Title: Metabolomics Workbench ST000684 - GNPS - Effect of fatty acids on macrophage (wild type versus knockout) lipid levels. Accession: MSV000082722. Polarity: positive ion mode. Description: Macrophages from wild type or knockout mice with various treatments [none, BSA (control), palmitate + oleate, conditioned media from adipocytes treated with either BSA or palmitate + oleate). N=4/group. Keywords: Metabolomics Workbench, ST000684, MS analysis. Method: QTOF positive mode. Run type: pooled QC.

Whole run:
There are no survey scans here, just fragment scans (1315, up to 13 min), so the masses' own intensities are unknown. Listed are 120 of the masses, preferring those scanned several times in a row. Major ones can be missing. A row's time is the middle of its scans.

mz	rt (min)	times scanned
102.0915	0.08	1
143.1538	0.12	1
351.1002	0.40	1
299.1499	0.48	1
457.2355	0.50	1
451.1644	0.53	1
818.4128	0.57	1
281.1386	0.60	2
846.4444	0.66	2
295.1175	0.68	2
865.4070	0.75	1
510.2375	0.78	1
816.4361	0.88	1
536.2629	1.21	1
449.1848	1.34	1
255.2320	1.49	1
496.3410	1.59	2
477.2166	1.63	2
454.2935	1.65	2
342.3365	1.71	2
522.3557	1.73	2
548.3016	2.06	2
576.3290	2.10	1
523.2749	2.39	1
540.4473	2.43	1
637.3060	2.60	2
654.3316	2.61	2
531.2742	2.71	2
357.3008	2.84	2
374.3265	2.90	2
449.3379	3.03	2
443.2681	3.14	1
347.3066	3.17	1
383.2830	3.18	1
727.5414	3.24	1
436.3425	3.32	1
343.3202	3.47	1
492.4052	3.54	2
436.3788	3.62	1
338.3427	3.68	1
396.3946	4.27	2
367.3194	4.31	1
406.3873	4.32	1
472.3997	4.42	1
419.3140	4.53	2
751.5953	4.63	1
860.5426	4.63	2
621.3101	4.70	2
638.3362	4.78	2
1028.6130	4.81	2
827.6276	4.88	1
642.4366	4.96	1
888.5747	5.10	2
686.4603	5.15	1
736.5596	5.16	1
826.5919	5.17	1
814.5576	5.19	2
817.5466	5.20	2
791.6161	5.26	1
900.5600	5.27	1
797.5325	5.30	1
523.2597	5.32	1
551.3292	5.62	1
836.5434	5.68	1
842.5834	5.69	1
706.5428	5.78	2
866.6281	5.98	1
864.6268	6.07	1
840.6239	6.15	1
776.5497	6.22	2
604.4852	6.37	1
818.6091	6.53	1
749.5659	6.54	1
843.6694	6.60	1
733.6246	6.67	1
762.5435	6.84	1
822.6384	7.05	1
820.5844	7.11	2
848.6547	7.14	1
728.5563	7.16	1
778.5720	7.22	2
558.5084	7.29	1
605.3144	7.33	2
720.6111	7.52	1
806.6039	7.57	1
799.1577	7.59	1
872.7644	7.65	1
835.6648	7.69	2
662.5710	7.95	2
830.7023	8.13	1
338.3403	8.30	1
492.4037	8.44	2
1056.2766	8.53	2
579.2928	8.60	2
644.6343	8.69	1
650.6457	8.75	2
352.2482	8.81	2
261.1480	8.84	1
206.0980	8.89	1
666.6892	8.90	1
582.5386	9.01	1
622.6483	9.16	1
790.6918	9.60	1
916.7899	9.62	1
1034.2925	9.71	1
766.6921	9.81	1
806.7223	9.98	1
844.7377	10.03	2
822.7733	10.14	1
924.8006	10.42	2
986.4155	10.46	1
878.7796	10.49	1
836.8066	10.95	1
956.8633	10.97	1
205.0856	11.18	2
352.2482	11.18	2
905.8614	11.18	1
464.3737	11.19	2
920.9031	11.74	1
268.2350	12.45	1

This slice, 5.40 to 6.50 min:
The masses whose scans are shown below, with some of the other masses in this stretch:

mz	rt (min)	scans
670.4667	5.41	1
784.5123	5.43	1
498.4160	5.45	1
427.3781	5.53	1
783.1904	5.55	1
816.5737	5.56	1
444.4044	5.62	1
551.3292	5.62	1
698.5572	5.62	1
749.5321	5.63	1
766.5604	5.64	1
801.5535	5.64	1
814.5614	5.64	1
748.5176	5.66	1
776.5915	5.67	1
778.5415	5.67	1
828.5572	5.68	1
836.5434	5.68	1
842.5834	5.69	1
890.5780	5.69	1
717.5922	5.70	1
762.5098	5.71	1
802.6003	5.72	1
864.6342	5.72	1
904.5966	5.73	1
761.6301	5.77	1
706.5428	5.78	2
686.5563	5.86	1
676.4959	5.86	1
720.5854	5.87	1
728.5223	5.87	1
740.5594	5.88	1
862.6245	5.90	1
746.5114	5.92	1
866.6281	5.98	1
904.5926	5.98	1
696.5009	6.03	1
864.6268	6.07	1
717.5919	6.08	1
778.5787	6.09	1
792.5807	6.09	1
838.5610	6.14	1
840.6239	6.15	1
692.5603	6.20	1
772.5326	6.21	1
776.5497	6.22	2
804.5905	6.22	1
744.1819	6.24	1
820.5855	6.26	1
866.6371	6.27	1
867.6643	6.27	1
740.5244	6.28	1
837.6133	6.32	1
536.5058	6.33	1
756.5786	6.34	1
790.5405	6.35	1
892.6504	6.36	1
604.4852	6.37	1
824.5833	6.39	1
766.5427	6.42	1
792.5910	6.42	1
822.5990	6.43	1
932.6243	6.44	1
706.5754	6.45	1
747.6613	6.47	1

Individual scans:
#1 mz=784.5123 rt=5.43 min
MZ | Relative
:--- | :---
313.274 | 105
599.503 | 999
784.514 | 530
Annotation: Ion formula C42H75NO10P+; adduct and structure open. Confidence 1.00.
Peaks:
  784.514 = C42H75NO10P+ (precursor)
  599.503 = C39H67O4+ loss of C3H8NO6P
  313.274 = C19H37O3+

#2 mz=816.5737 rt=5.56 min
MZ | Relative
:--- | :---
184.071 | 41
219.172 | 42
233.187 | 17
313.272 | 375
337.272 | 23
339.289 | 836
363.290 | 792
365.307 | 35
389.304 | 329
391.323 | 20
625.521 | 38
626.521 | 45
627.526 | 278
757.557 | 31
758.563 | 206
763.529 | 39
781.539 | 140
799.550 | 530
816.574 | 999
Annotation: Ion formula C44H83NO10P+; adduct and structure open. Confidence 0.98.
Peaks:
  816.574 = C44H83NO10P+ (precursor)
  799.550 = C44H80O10P+ loss of NH3
  781.539 = C44H78O9P+ loss of H2O + NH3
  763.529 = C44H76O8P+ loss of 2 H2O + NH3
  758.563 = C42H81NO8P+ loss of C2H2O2
  389.304 = C25H41O3+
  363.290 = C23H39O3+
  339.289 = C21H39O3+
  313.272 = C19H37O3+
  219.172 = C15H23O+

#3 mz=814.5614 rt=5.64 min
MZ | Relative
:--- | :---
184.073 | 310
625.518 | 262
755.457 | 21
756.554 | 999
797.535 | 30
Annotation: Ion formula C44H81NO10P+; adduct and structure open. Confidence 0.93. Likely class: Glycerophospholipids.
Peaks:
  756.554 = C42H79NO8P+ loss of C2H2O2
  184.073 = C5H15NO4P+

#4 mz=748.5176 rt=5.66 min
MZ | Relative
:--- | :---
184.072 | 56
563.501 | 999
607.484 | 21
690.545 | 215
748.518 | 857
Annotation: Ion formula C39H75NO10P+; adduct and structure open. Confidence 1.00.
Peaks:
  748.518 = C39H75NO10P+ (precursor)
  563.501 = C36H67O4+ loss of C3H8NO6P
  184.072 = C5H15NO4P+

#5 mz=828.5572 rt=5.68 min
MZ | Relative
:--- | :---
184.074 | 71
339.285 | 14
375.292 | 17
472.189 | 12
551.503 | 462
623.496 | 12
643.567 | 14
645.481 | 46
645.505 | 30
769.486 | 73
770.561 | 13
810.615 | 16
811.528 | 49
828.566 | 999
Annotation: Lipid: PI 32:0 (C41H79O13P, [M+NH4]+). Only the total of carbons and double bonds is known.
Peaks:
  828.566 = C41H83NO13P+ (precursor)
  811.528 = C41H80O13P+ loss of NH3
  769.486 = C38H74O13P+ loss of C3H9N
  551.503 = C35H67O4+

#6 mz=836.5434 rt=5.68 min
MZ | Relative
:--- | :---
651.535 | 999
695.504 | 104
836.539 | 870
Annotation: Fragments are those of a phosphatidylserine. Mass fits PS 40:6, C46H78NO10P, as [M+H]+.

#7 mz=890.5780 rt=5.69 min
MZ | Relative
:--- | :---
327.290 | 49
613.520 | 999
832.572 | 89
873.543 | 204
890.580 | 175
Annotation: phosphatidylinositol; PI 37:4; C46H81O13P; [M+NH4]+. Sum composition; the individual chains are not resolved.
Peaks:
  890.580 = C46H85NO13P+ (precursor)
  873.543 = C46H82O13P+ loss of NH3
  613.520 = C40H69O4+
  327.290 = C20H39O3+

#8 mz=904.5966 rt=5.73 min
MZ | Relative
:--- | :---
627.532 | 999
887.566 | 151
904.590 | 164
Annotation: Level 3: PI 38:4 | C47H83O13P | [M+NH4]+.
Peaks:
  904.590 = C47H87NO13P+ (precursor)
  887.566 = C47H84O13P+ loss of NH3
  627.532 = C41H71O4+

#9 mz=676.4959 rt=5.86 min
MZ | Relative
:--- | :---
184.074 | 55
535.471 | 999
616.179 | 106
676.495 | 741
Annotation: Ion formula C36H71NO8P+; adduct and structure open. Confidence 1.00.
Peaks:
  676.495 = C36H71NO8P+ (precursor)
  535.471 = C34H63O4+ loss of C2H8NO4P

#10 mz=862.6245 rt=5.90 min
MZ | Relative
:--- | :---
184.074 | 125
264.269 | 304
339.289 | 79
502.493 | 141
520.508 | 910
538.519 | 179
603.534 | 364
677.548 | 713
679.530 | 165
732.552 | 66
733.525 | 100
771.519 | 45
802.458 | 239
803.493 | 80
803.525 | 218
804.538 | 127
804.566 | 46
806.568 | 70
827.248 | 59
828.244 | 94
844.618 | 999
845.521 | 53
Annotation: C46H88NO13+; most likely C46H87NO13 as [M+H]+. No structure assigned. Confidence 0.92. Likely class: Sphingolipids.
Peaks:
  844.618 = C46H86NO12+ loss of H2O
  806.568 = C42H80NO13+ loss of C4H8
  733.525 = C43H73O9+
  679.530 = C37H75O10+ loss of C9H13NO3
  603.534 = C39H71O4+
  538.519 = C34H68NO3+
  520.508 = C34H66NO2+
  339.289 = C21H39O3+
  264.269 = C18H34N+

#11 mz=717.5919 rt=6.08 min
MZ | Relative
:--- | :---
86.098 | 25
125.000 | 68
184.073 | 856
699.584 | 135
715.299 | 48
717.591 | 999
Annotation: [M+H]+ of SM 35:1;O2, C40H81N2O6P (rule-based lipid annotation).
Peaks:
  717.591 = C40H82N2O6P+ (precursor)
  699.584 = C40H80N2O5P+ loss of H2O
  184.073 = C5H15NO4P+
  125.000 = C2H6O4P+

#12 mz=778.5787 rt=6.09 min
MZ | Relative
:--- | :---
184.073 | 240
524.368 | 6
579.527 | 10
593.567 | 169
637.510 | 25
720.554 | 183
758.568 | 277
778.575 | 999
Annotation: The ion is best explained as C45H81NO7P+.
Peaks:
  778.575 = C45H81NO7P+ (precursor)
  593.567 = C42H73O+ loss of C3H8NO6P
  184.073 = C5H15NO4P+

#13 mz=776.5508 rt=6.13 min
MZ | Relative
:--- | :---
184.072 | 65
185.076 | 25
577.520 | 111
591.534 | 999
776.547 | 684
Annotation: Ion formula C41H79NO10P+; adduct and structure open. Confidence 1.00.
Peaks:
  776.547 = C41H79NO10P+ (precursor)
  591.534 = C38H71O4+ loss of C3H8NO6P
  577.520 = C37H69O4+ loss of C4H10NO6P
  184.072 = C5H15NO4P+

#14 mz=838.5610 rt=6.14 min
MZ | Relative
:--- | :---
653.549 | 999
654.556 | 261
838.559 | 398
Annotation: [M+H]+ of PS 40:5, C46H80NO10P (rule-based lipid annotation).
Peaks:
  838.559 = C46H81NO10P+ (precursor)
  654.556 = C39H77NO4P+ loss of C7H4O6

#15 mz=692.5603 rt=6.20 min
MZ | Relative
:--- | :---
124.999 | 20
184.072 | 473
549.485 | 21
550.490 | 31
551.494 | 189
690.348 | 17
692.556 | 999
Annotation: Lipid: PC O-30:0 (C38H78NO7P, [M+H]+).
Peaks:
  692.556 = C38H79NO7P+ (precursor)
  549.485 = C35H65O4+
  184.072 = C5H15NO4P+
  124.999 = C2H6O4P+

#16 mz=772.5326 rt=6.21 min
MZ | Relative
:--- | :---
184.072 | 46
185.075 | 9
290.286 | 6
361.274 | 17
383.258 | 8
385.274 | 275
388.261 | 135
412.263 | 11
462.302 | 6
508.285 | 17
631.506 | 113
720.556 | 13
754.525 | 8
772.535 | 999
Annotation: Ion formula C45H75NO7P+; adduct and structure open. Confidence 1.00.
Peaks:
  772.535 = C45H75NO7P+ (precursor)
  508.285 = C27H43NO6P+
  361.274 = C23H37O3+
  184.072 = C5H15NO4P+

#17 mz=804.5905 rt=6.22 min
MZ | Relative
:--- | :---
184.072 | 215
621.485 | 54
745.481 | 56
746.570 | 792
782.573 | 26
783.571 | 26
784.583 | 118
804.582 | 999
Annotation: Ion formula probably C47H83NO7P+.

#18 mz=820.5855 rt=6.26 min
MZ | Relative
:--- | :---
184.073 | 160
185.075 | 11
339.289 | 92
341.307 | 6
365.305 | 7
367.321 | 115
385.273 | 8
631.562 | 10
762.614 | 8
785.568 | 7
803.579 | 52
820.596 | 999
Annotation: Ion formula probably C47H83NO8P+. Confidence 0.81.
Peaks:
  367.321 = C23H43O3+
  365.305 = C23H41O3+
  339.289 = C21H39O3+
  184.073 = C5H15NO4P+

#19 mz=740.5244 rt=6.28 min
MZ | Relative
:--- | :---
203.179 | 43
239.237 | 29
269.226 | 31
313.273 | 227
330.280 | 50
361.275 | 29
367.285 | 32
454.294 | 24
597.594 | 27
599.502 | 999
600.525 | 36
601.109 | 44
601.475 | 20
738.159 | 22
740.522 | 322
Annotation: Fragments are those of a phosphatidylethanolamine. Mass fits PE 36:4, C41H74NO8P, as [M+H]+.
Peaks:
  740.522 = C41H75NO8P+ (precursor)
  599.502 = C39H67O4+ loss of C2H8NO4P
  330.280 = C22H36NO+
  313.273 = C19H37O3+
  203.179 = C15H23+

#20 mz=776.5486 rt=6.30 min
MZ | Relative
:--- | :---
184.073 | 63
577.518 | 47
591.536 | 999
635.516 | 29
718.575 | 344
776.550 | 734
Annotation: Ion formula probably C41H79NO10P+. Confidence 0.87.
Peaks:
  776.550 = C41H79NO10P+ (precursor)
  591.536 = C38H71O4+ loss of C3H8NO6P
  577.518 = C37H69O4+ loss of C4H10NO6P
  184.073 = C5H15NO4P+

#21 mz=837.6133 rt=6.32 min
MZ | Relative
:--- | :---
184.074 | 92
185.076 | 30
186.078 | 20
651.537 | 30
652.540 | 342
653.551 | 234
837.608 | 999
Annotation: Ion formula probably C47H86N2O8P+. Another ion of the same compound would help confirm this. Confidence 0.61.
Peaks:
  837.608 = C47H86N2O8P+ (precursor)
  184.074 = C5H15NO4P+

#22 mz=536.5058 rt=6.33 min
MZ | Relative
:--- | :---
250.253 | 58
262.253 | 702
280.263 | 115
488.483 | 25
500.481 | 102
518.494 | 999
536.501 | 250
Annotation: C34H66NO3+; most likely C34H65NO3 as [M+H]+. No structure assigned. Confidence 1.00.
Peaks:
  536.501 = C34H66NO3+ (precursor)
  518.494 = C34H64NO2+ loss of H2O
  500.481 = C34H62NO+ loss of 2 H2O
  280.263 = C18H34NO+
  262.253 = C18H32N+
  250.253 = C17H32N+

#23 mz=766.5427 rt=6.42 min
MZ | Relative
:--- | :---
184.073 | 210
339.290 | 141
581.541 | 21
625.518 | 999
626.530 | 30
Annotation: Ion formula probably C43H77NO8P+. This scan alone may not settle the call.

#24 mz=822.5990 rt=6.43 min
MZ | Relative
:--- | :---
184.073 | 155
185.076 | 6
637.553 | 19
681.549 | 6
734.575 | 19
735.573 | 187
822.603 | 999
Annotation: Ion formula C47H85NO8P+; adduct and structure open. Confidence 0.91. Likely class: Glycerophospholipids.
Peaks:
  822.603 = C47H85NO8P+ (precursor)
  184.073 = C5H15NO4P+

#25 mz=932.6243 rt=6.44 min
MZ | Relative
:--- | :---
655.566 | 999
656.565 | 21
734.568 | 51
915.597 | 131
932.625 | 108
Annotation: PI 40:4, C49H87O13P, [M+NH4]+; phosphatidylinositol by its class-specific fragments.
Peaks:
  932.625 = C49H91NO13P+ (precursor)
  915.597 = C49H88O13P+ loss of NH3
  655.566 = C43H75O4+

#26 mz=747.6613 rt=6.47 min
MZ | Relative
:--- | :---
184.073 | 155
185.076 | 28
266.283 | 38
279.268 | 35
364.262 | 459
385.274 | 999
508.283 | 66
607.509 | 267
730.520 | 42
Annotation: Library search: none. Candidate ion formulas, none certain: C46H87N2O5+, score 0.10.

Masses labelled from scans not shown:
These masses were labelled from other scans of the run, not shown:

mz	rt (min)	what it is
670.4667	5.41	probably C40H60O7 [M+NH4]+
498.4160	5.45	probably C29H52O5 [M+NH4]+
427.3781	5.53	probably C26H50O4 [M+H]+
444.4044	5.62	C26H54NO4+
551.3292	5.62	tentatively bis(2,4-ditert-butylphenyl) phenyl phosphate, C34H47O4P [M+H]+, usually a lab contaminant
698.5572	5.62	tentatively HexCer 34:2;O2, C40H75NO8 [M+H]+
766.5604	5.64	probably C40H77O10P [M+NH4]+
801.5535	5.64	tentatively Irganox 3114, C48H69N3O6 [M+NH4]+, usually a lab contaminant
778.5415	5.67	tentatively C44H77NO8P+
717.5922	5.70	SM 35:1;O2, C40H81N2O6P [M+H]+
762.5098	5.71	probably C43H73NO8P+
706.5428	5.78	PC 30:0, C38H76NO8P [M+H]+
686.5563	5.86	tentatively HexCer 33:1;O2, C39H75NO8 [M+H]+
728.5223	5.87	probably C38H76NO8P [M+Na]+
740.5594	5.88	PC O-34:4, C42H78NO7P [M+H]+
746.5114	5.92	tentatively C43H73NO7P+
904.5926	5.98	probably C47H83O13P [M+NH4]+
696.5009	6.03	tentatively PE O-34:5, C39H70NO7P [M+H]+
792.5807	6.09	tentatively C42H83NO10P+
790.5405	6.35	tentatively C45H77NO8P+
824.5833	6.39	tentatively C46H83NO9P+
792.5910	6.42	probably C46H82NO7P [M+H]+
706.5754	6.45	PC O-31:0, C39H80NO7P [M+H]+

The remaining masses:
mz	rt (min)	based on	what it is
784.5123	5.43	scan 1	C42H75NO10P+
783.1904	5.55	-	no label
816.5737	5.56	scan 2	C44H83NO10P+
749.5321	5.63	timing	probably [M+H]+ of the molecule that gives 766.5604 (C40H77O10P)
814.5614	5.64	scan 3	C44H81NO10P+
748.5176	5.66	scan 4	C39H75NO10P+
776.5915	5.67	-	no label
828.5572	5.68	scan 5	PI 32:0, C41H79O13P [M+NH4]+
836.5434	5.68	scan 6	PS 40:6, C46H78NO10P [M+H]+
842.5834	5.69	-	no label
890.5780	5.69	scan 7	PI 37:4, C46H81O13P [M+NH4]+
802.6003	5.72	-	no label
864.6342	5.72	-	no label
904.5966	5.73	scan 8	PI 38:4, C47H83O13P [M+NH4]+
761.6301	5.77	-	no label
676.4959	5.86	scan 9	C36H71NO8P+
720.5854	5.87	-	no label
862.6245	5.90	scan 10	probably C46H87NO13 [M+H]+
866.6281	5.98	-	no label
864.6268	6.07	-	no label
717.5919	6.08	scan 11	SM 35:1;O2, C40H81N2O6P [M+H]+
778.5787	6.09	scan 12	C45H81NO7P+
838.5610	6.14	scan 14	PS 40:5, C46H80NO10P [M+H]+
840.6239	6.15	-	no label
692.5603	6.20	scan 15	PC O-30:0, C38H78NO7P [M+H]+
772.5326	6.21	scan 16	C45H75NO7P+
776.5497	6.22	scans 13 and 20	C41H79NO10P+
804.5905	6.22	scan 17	tentatively C47H83NO7P+
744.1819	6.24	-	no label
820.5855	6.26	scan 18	tentatively C47H83NO8P+
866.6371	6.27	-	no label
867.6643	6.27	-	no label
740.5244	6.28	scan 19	PE 36:4, C41H74NO8P [M+H]+
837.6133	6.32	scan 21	tentatively C47H86N2O8P+
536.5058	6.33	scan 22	probably C34H65NO3 [M+H]+
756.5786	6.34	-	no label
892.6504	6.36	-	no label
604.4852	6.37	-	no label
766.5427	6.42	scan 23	tentatively C43H77NO8P+
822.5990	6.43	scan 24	C47H85NO8P+
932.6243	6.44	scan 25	PI 40:4, C49H87O13P [M+NH4]+
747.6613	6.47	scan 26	no label

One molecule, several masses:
- At 5.64 min, 2 masses probably come from one molecule, C40H77O10P: 766.5604 [M+NH4]+ and 749.5321 [M+H]+.